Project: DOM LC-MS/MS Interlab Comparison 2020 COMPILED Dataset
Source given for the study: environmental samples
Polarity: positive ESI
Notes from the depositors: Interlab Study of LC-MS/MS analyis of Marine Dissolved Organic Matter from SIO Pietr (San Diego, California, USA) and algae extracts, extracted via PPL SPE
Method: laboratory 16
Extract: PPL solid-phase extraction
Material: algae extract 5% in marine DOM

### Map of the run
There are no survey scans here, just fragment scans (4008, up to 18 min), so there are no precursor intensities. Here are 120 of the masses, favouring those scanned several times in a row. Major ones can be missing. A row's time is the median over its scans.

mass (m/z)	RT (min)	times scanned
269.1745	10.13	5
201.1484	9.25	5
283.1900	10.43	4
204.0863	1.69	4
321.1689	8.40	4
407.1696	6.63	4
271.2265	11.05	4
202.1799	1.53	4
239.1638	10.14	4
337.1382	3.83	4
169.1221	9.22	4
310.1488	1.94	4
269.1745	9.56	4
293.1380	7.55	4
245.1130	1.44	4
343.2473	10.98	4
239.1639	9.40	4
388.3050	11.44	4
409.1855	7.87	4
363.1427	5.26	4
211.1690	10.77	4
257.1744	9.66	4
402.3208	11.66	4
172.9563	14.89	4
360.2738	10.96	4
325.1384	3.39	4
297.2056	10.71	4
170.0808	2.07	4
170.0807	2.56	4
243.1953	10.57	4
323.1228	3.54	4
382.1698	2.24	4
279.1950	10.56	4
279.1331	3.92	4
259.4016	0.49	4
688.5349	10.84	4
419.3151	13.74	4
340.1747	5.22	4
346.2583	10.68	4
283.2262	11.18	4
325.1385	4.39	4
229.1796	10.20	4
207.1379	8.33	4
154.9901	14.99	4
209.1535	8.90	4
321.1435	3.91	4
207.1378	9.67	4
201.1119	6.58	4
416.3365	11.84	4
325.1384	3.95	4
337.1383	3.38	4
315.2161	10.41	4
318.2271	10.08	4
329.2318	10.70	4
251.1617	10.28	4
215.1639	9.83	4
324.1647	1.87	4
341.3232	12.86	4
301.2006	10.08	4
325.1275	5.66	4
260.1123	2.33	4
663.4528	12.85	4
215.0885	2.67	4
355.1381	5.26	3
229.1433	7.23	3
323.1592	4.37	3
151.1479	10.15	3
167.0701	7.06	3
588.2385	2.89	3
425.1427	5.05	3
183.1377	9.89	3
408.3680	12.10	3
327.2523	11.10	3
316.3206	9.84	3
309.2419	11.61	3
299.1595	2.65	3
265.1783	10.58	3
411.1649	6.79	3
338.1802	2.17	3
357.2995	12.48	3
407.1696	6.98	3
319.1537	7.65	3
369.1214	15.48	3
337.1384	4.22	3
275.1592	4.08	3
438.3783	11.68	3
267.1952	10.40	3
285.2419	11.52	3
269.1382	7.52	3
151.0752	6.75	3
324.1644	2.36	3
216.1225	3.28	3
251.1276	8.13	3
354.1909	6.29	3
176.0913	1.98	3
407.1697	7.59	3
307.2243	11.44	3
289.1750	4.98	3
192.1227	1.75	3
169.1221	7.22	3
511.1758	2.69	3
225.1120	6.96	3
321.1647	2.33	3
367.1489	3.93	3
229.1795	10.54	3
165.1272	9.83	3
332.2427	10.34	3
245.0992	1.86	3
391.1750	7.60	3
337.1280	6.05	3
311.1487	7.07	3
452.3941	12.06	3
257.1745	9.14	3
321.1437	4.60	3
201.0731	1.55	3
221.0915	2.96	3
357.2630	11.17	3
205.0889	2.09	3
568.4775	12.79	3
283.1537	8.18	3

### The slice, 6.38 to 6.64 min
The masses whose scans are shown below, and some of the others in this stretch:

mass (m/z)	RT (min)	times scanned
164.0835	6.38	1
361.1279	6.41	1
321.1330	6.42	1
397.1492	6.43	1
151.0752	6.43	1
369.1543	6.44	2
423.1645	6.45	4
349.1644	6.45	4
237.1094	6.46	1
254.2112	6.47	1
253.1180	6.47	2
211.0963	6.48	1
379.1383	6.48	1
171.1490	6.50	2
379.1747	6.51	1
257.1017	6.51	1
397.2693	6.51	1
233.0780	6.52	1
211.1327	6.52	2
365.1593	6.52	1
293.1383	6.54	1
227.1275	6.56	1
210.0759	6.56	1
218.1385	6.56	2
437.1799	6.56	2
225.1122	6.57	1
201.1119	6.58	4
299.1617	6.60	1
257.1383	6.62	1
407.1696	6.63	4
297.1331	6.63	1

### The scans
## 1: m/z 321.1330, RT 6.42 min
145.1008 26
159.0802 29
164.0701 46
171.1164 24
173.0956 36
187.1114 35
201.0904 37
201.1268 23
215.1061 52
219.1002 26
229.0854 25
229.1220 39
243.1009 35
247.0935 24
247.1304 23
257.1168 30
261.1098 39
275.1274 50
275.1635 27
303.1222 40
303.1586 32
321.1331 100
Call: Composition C17H21O6+; not identified further. (p = 0.98).
Fragment ions:
  m/z 145.1008 C11H13+
  m/z 159.0802 C11H11O+
  m/z 171.1164 C13H15+
  m/z 173.0956 C12H13O+
  m/z 187.1114 C13H15O+
  m/z 201.0904 C13H13O2+
  m/z 201.1268 C14H17O+
  m/z 215.1061 C14H15O2+
  m/z 219.1002 C13H15O3+
  m/z 229.0854 C14H13O3+
  m/z 229.1220 C15H17O2+
  m/z 243.1009 C15H15O3+
  m/z 257.1168 C16H17O3+
  m/z 275.1274 C16H19O4+
  m/z 303.1222 C17H19O5+
  m/z 321.1331 precursor

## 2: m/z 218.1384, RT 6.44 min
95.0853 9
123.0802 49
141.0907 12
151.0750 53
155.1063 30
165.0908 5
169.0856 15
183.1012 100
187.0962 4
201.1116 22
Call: Composition C10H20NO4+; not identified further. (p = 1.00).
Fragment ions:
  m/z 95.0853 C7H11+
  m/z 123.0802 C8H11O+
  m/z 141.0907 C8H13O2+
  m/z 151.0750 C9H11O2+
  m/z 155.1063 C9H15O2+
  m/z 165.0908 C10H13O2+
  m/z 169.0856 C9H13O3+
  m/z 183.1012 C10H15O3+
  m/z 187.0962 C9H15O4+
  m/z 201.1116 C10H17O4+

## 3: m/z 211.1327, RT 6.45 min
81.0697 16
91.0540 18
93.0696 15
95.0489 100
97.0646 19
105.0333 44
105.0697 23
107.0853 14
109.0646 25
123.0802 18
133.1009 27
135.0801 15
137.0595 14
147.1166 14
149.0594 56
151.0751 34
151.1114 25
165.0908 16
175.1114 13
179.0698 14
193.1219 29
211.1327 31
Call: Likely formula C12H18O3 ([M+H]+, ion C12H19O3+). (p = 0.76).
Fragment ions:
  m/z 81.0697 C6H9+
  m/z 91.0540 C7H7+
  m/z 93.0696 C7H9+
  m/z 95.0489 C6H7O+
  m/z 97.0646 C6H9O+
  m/z 105.0333 C7H5O+
  m/z 105.0697 C8H9+
  m/z 107.0853 C8H11+
  m/z 109.0646 C7H9O+
  m/z 123.0802 C8H11O+
  m/z 133.1009 C10H13+
  m/z 135.0801 C9H11O+
  m/z 137.0595 C8H9O2+
  m/z 147.1166 C11H15+
  m/z 149.0594 C9H9O2+
  m/z 151.0751 C9H11O2+
  m/z 151.1114 C10H15O+
  m/z 165.0908 C10H13O2+
  m/z 175.1114 C12H15O+
  m/z 193.1219 C12H17O2+
  m/z 211.1327 precursor

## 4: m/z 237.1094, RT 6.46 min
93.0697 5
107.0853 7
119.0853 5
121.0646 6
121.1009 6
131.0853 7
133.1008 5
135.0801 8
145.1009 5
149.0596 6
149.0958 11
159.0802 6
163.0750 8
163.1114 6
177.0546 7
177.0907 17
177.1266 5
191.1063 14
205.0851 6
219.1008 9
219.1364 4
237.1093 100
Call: Composition C11H18NaO4+; not identified further. Another ion of the same compound would help confirm this. (p = 0.91).
Fragment ions:
  m/z 93.0697 C7H9+
  m/z 107.0853 C8H11+
  m/z 119.0853 C9H11+
  m/z 121.0646 C8H9O+
  m/z 121.1009 C9H13+
  m/z 131.0853 C10H11+
  m/z 133.1008 C10H13+
  m/z 135.0801 C9H11O+
  m/z 145.1009 C11H13+
  m/z 149.0596 C9H9O2+
  m/z 149.0958 C10H13O+
  m/z 159.0802 C11H11O+
  m/z 163.0750 C10H11O2+
  m/z 163.1114 C11H15O+
  m/z 177.0907 C11H13O2+
  m/z 237.1093 precursor

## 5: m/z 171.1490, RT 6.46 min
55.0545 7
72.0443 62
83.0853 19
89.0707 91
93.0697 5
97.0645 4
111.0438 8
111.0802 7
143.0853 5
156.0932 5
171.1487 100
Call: Likely formula C9H18N2O ([M+H]+, ion C9H19N2O+). (p = 0.89).
Fragment ions:
  m/z 55.0545 C4H7+
  m/z 72.0443 C3H6NO+
  m/z 83.0853 C6H11+
  m/z 89.0707 C3H9N2O+
  m/z 93.0697 C7H9+
  m/z 97.0645 C6H9O+
  m/z 111.0802 C7H11O+
  m/z 171.1487 precursor
Ranked candidates for C9H18N2O [M+H]+:
  3-Cyclohexyl-1,1-dimethylurea, CN(C)C(=O)NC1CCCCC1, p=24%
  other, p=76%

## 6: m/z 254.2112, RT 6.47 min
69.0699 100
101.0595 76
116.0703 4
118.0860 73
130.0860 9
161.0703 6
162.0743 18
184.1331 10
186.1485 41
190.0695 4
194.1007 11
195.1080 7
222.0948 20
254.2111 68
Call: Composition C15H28NO2+; not identified further. (p = 1.00).
Fragment ions:
  m/z 69.0699 C5H9+
  m/z 101.0595 C5H9O2+
  m/z 116.0703 C5H10NO2+
  m/z 118.0860 C5H12NO2+
  m/z 130.0860 C6H12NO2+
  m/z 184.1331 C10H18NO2+
  m/z 186.1485 C10H20NO2+
  m/z 254.2111 precursor

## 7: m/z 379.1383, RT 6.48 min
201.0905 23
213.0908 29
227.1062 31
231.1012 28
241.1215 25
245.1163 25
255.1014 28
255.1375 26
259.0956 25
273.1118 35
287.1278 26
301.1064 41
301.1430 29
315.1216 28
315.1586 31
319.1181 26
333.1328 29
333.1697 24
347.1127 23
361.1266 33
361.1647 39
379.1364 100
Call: Composition C19H23O8+; not identified further. (p = 1.00).
Fragment ions:
  m/z 201.0905 C13H13O2+
  m/z 213.0908 C14H13O2+
  m/z 227.1062 C15H15O2+
  m/z 231.1012 C14H15O3+
  m/z 241.1215 C16H17O2+
  m/z 245.1163 C15H17O3+
  m/z 255.1014 C16H15O3+
  m/z 255.1375 C17H19O2+
  m/z 259.0956 C15H15O4+
  m/z 273.1118 C16H17O4+
  m/z 287.1278 C17H19O4+
  m/z 301.1064 C17H17O5+
  m/z 301.1430 C18H21O4+
  m/z 315.1216 C18H19O5+
  m/z 333.1328 C18H21O6+
  m/z 347.1127 C18H19O7+
  m/z 361.1266 C19H21O7+
  m/z 379.1364 precursor

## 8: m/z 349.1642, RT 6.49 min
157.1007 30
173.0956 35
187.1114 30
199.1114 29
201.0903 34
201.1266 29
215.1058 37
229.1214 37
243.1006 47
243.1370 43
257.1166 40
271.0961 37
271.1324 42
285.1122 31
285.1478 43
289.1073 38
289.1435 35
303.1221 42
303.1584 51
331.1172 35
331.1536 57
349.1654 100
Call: Composition C19H25O6+; not identified further. (p = 1.00).
Fragment ions:
  m/z 157.1007 C12H13+
  m/z 173.0956 C12H13O+
  m/z 187.1114 C13H15O+
  m/z 199.1114 C14H15O+
  m/z 201.0903 C13H13O2+
  m/z 201.1266 C14H17O+
  m/z 215.1058 C14H15O2+
  m/z 229.1214 C15H17O2+
  m/z 243.1006 C15H15O3+
  m/z 243.1370 C16H19O2+
  m/z 257.1166 C16H17O3+
  m/z 271.0961 C16H15O4+
  m/z 271.1324 C17H19O3+
  m/z 285.1122 C17H17O4+
  m/z 285.1478 C18H21O3+
  m/z 289.1073 C16H17O5+
  m/z 289.1435 C17H21O4+
  m/z 303.1221 C17H19O5+
  m/z 303.1584 C18H23O4+
  m/z 331.1536 C19H23O5+
  m/z 349.1654 precursor

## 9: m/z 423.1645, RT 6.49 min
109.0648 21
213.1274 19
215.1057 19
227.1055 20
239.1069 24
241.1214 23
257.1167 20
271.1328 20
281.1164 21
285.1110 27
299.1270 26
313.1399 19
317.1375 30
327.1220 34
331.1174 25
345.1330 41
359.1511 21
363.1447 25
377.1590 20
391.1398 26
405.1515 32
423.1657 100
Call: Likely formula C21H26O9 ([M+H]+, ion C21H27O9+). (p = 0.87).
Fragment ions:
  m/z 109.0648 C7H9O+
  m/z 213.1274 C15H17O+
  m/z 215.1057 C14H15O2+
  m/z 227.1055 C15H15O2+
  m/z 239.1069 C16H15O2+
  m/z 241.1214 C16H17O2+
  m/z 257.1167 C16H17O3+
  m/z 271.1328 C17H19O3+
  m/z 281.1164 C18H17O3+
  m/z 285.1110 C17H17O4+
  m/z 299.1270 C18H19O4+
  m/z 317.1375 C18H21O5+
  m/z 327.1220 C19H19O5+
  m/z 331.1174 C18H19O6+
  m/z 345.1330 C19H21O6+
  m/z 377.1590 C20H25O7+
  m/z 423.1657 precursor

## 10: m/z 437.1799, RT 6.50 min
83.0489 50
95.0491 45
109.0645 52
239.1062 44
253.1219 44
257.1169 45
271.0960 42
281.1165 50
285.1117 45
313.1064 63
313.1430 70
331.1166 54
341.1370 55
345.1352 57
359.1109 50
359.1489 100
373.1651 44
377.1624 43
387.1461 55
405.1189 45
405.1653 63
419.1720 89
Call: Likely formula C22H28O9 ([M+H]+, ion C22H29O9+). (p = 0.80).
Fragment ions:
  m/z 83.0489 C5H7O+
  m/z 95.0491 C6H7O+
  m/z 109.0645 C7H9O+
  m/z 239.1062 C16H15O2+
  m/z 253.1219 C17H17O2+
  m/z 257.1169 C16H17O3+
  m/z 271.0960 C16H15O4+
  m/z 285.1117 C17H17O4+
  m/z 313.1430 C19H21O4+
  m/z 331.1166 C18H19O6+
  m/z 341.1370 C20H21O5+
  m/z 359.1109 C19H19O7+
  m/z 359.1489 C20H23O6+

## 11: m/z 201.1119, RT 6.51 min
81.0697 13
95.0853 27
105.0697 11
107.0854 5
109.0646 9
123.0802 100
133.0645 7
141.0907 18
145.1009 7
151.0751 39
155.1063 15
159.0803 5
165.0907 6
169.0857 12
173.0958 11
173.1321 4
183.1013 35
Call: Composition C10H17O4+; not identified further. (p = 1.00).
Fragment ions:
  m/z 81.0697 C6H9+
  m/z 95.0853 C7H11+
  m/z 105.0697 C8H9+
  m/z 107.0854 C8H11+
  m/z 109.0646 C7H9O+
  m/z 123.0802 C8H11O+
  m/z 133.0645 C9H9O+
  m/z 141.0907 C8H13O2+
  m/z 151.0751 C9H11O2+
  m/z 155.1063 C9H15O2+
  m/z 165.0907 C10H13O2+
  m/z 169.0857 C9H13O3+
  m/z 183.1013 C10H15O3+

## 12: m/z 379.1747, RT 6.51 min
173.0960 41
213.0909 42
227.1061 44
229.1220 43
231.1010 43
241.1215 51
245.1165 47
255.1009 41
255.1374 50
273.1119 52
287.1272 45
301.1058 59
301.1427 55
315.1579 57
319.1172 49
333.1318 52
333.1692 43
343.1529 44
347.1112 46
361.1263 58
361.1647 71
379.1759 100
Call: Likely formula C20H26O7 ([M+H]+, ion C20H27O7+). (p = 0.93).
Fragment ions:
  m/z 173.0960 C12H13O+
  m/z 213.0909 C14H13O2+
  m/z 227.1061 C15H15O2+
  m/z 229.1220 C15H17O2+
  m/z 231.1010 C14H15O3+
  m/z 241.1215 C16H17O2+
  m/z 245.1165 C15H17O3+
  m/z 255.1374 C17H19O2+
  m/z 273.1119 C16H17O4+
  m/z 287.1272 C17H19O4+
  m/z 301.1058 C17H17O5+
  m/z 301.1427 C18H21O4+
  m/z 315.1579 C19H23O4+
  m/z 319.1172 C17H19O6+
  m/z 333.1318 C18H21O6+
  m/z 333.1692 C19H25O5+
  m/z 343.1529 C20H23O5+
  m/z 361.1647 C20H25O6+
  m/z 379.1759 precursor

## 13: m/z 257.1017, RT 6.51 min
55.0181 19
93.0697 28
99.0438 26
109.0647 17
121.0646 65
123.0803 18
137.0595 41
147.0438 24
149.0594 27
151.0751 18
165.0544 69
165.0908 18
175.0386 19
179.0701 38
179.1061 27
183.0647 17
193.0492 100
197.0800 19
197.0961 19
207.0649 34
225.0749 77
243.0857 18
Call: Likely formula C12H16O6 ([M+H]+, ion C12H17O6+). (p = 0.96).
Fragment ions:
  m/z 55.0181 C3H3O+
  m/z 93.0697 C7H9+
  m/z 99.0438 C5H7O2+
  m/z 109.0647 C7H9O+
  m/z 121.0646 C8H9O+
  m/z 123.0803 C8H11O+
  m/z 137.0595 C8H9O2+
  m/z 147.0438 C9H7O2+
  m/z 149.0594 C9H9O2+
  m/z 151.0751 C9H11O2+
  m/z 165.0544 C9H9O3+
  m/z 165.0908 C10H13O2+
  m/z 175.0386 C10H7O3+
  m/z 179.0701 C10H11O3+
  m/z 179.1061 C11H15O2+
  m/z 183.0647 C9H11O4+
  m/z 193.0492 C10H9O4+
  m/z 197.0800 C10H13O4+
  m/z 207.0649 C11H11O4+
  m/z 225.0749 C11H13O5+
  m/z 243.0857 C11H15O6+

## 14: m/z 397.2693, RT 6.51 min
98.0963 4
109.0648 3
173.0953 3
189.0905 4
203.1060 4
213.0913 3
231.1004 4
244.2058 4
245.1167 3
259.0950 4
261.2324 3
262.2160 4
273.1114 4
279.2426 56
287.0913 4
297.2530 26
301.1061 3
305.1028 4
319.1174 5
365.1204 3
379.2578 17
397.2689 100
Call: Formula C21H36N2O5 ([M+H]+), rings plus double bonds: 5. No structure assigned.
Fragment ions:
  m/z 98.0963 C6H12N+
  m/z 109.0648 C7H9O+
  m/z 173.0953 C12H13O+
  m/z 189.0905 C12H13O2+
  m/z 203.1060 C13H15O2+
  m/z 213.0913 C14H13O2+
  m/z 244.2058 C17H26N+
  m/z 261.2324 C17H29N2+
  m/z 262.2160 C17H28NO+
  m/z 279.2426 C17H31N2O+
  m/z 297.2530 C17H33N2O2+
  m/z 379.2578 C21H35N2O4+
  m/z 397.2689 precursor

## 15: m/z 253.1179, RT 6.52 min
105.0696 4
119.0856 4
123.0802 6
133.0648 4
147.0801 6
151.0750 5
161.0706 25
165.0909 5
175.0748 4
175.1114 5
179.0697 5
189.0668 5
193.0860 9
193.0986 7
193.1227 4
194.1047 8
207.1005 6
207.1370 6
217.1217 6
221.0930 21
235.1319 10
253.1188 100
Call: Likely formula C12H16N2O4 ([M+H]+, ion C12H17N2O4+). (p = 0.96).
Fragment ions:
  m/z 105.0696 C8H9+
  m/z 119.0856 C9H11+
  m/z 123.0802 C8H11O+
  m/z 133.0648 C9H9O+
  m/z 147.0801 C10H11O+
  m/z 151.0750 C9H11O2+
  m/z 161.0706 C9H9N2O+
  m/z 165.0909 C10H13O2+
  m/z 175.0748 C11H11O2+
  m/z 179.0697 C10H11O3+
  m/z 193.0860 C11H13O3+
  m/z 194.1047 C10H14N2O2+•
  m/z 253.1188 precursor

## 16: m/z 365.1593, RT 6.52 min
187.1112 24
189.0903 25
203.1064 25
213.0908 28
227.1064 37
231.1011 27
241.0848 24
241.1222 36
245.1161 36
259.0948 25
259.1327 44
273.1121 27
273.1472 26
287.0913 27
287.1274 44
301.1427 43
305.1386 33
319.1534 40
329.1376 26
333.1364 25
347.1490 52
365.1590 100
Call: Likely formula C19H24O7 ([M+H]+, ion C19H25O7+). (p = 0.94).
Fragment ions:
  m/z 187.1112 C13H15O+
  m/z 189.0903 C12H13O2+
  m/z 203.1064 C13H15O2+
  m/z 213.0908 C14H13O2+
  m/z 227.1064 C15H15O2+
  m/z 231.1011 C14H15O3+
  m/z 241.1222 C16H17O2+
  m/z 245.1161 C15H17O3+
  m/z 259.1327 C16H19O3+
  m/z 273.1121 C16H17O4+
  m/z 273.1472 C17H21O3+
  m/z 287.0913 C16H15O5+
  m/z 287.1274 C17H19O4+
  m/z 301.1427 C18H21O4+
  m/z 305.1386 C17H21O5+
  m/z 319.1534 C18H23O5+
  m/z 329.1376 C19H21O5+
  m/z 347.1490 C19H23O6+
  m/z 365.1590 precursor

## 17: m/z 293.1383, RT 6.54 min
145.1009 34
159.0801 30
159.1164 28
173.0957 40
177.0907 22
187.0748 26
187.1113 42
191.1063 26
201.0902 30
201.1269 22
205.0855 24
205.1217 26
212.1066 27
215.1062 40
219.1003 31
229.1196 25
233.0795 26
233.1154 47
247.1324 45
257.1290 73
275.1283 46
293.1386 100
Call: Composition C16H21O5+; not identified further. (p = 0.97).
Fragment ions:
  m/z 145.1009 C11H13+
  m/z 159.0801 C11H11O+
  m/z 159.1164 C12H15+
  m/z 173.0957 C12H13O+
  m/z 177.0907 C11H13O2+
  m/z 187.0748 C12H11O2+
  m/z 187.1113 C13H15O+
  m/z 191.1063 C12H15O2+
  m/z 201.0902 C13H13O2+
  m/z 201.1269 C14H17O+
  m/z 205.0855 C12H13O3+
  m/z 205.1217 C13H17O2+
  m/z 215.1062 C14H15O2+
  m/z 219.1003 C13H15O3+
  m/z 233.0795 C13H13O4+
  m/z 247.1324 C15H19O3+
  m/z 293.1386 precursor

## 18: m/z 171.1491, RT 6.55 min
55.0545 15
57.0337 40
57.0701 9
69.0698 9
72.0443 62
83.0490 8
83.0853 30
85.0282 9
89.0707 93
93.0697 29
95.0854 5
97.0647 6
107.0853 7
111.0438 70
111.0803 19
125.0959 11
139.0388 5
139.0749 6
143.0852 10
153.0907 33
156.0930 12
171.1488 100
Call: Likely formula C9H18N2O ([M+H]+, ion C9H19N2O+). (p = 0.92).
Fragment ions:
  m/z 55.0545 C4H7+
  m/z 57.0337 C3H5O+
  m/z 57.0701 C4H9+
  m/z 69.0698 C5H9+
  m/z 72.0443 C3H6NO+
  m/z 83.0490 C5H7O+
  m/z 83.0853 C6H11+
  m/z 89.0707 C3H9N2O+
  m/z 93.0697 C7H9+
  m/z 95.0854 C7H11+
  m/z 97.0647 C6H9O+
  m/z 107.0853 C8H11+
  m/z 111.0803 C7H11O+
  m/z 125.0959 C8H13O+
  m/z 171.1488 precursor

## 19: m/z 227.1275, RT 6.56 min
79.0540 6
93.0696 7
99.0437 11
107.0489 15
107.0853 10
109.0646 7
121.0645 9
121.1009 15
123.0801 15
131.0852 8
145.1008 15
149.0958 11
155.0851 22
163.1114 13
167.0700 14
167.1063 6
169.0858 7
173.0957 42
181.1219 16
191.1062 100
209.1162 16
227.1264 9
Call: Composition C12H19O4+; not identified further. (p = 1.00).
Fragment ions:
  m/z 79.0540 C6H7+
  m/z 93.0696 C7H9+
  m/z 99.0437 C5H7O2+
  m/z 107.0489 C7H7O+
  m/z 107.0853 C8H11+
  m/z 109.0646 C7H9O+
  m/z 121.0645 C8H9O+
  m/z 121.1009 C9H13+
  m/z 123.0801 C8H11O+
  m/z 131.0852 C10H11+
  m/z 145.1008 C11H13+
  m/z 149.0958 C10H13O+
  m/z 155.0851 C12H11+
  m/z 163.1114 C11H15O+
  m/z 167.0700 C9H11O3+
  m/z 167.1063 C10H15O2+
  m/z 169.0858 C9H13O3+
  m/z 173.0957 C12H13O+
  m/z 181.1219 C11H17O2+
  m/z 191.1062 C12H15O2+
  m/z 209.1162 C12H17O3+
  m/z 227.1264 precursor

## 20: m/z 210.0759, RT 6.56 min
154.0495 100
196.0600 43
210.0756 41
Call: Composition C10H12NO4+; not identified further. (p = 1.00).
Fragment ions:
  m/z 154.0495 C7H8NO3+
  m/z 196.0600 C9H10NO4+
  m/z 210.0756 precursor

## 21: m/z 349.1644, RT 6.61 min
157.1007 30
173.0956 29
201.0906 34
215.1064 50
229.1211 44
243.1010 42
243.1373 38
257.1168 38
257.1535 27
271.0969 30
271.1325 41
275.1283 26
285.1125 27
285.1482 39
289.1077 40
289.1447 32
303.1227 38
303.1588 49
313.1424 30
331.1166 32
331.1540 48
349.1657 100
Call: Likely formula C19H24O6 ([M+H]+, ion C19H25O6+). (p = 0.71).
Fragment ions:
  m/z 157.1007 C12H13+
  m/z 173.0956 C12H13O+
  m/z 201.0906 C13H13O2+
  m/z 215.1064 C14H15O2+
  m/z 229.1211 C15H17O2+
  m/z 243.1010 C15H15O3+
  m/z 243.1373 C16H19O2+
  m/z 257.1168 C16H17O3+
  m/z 257.1535 C17H21O2+
  m/z 271.0969 C16H15O4+
  m/z 271.1325 C17H19O3+
  m/z 285.1482 C18H21O3+
  m/z 303.1227 C17H19O5+
  m/z 303.1588 C18H23O4+
  m/z 313.1424 C19H21O4+
  m/z 331.1540 C19H23O5+
  m/z 349.1657 precursor

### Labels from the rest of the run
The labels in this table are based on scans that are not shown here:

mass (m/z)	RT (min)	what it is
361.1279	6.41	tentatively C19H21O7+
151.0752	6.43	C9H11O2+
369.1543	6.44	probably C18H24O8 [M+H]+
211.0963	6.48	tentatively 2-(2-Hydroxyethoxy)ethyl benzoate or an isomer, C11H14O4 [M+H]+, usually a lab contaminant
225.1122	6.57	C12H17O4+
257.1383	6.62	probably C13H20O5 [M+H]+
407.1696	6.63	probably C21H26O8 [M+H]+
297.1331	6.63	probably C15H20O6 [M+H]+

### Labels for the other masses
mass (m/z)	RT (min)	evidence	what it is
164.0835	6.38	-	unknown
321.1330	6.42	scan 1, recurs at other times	C17H21O6+ (perhaps background, or a peak's tail)
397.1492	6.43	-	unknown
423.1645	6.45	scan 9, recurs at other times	probably C21H26O9 [M+H]+ (perhaps background, or a peak's tail)
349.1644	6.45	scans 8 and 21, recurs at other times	probably C19H24O6 [M+H]+ (perhaps background, or a peak's tail)
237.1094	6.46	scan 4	probably C11H18NaO4+
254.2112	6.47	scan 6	C15H28NO2+
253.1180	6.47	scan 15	probably C12H16N2O4 [M+H]+
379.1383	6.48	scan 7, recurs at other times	C19H23O8+ (perhaps background, or a peak's tail)
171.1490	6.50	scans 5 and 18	probably C9H18N2O [M+H]+
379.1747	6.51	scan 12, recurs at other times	probably C20H26O7 [M+H]+ (perhaps background, or a peak's tail)
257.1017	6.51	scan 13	probably C12H16O6 [M+H]+
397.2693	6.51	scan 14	probably C21H36N2O5 [M+H]+
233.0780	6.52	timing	probably [M+Na]+ of the molecule that gives 211.0963 (tentatively 2-(2-Hydroxyethoxy)ethyl benzoate or an isomer), usually a lab contaminant
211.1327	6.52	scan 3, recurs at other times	probably C12H18O3 [M+H]+ (perhaps background, or a peak's tail)
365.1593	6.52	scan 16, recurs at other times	probably C19H24O7 [M+H]+ (perhaps background, or a peak's tail)
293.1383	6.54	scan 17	C16H21O5+
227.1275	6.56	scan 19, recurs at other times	C12H19O4+ (perhaps background, or a peak's tail)
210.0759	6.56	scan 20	C10H12NO4+
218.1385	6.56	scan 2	C10H20NO4+
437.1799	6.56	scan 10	probably C22H28O9 [M+H]+
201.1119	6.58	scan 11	C10H17O4+
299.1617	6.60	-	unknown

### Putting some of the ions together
- At 6.48 min, 2 masses probably come from one molecule, tentatively 2-(2-Hydroxyethoxy)ethyl benzoate or an isomer (C11H14O4), usually a lab contaminant: 211.0963 [M+H]+ and 233.0780 [M+Na]+.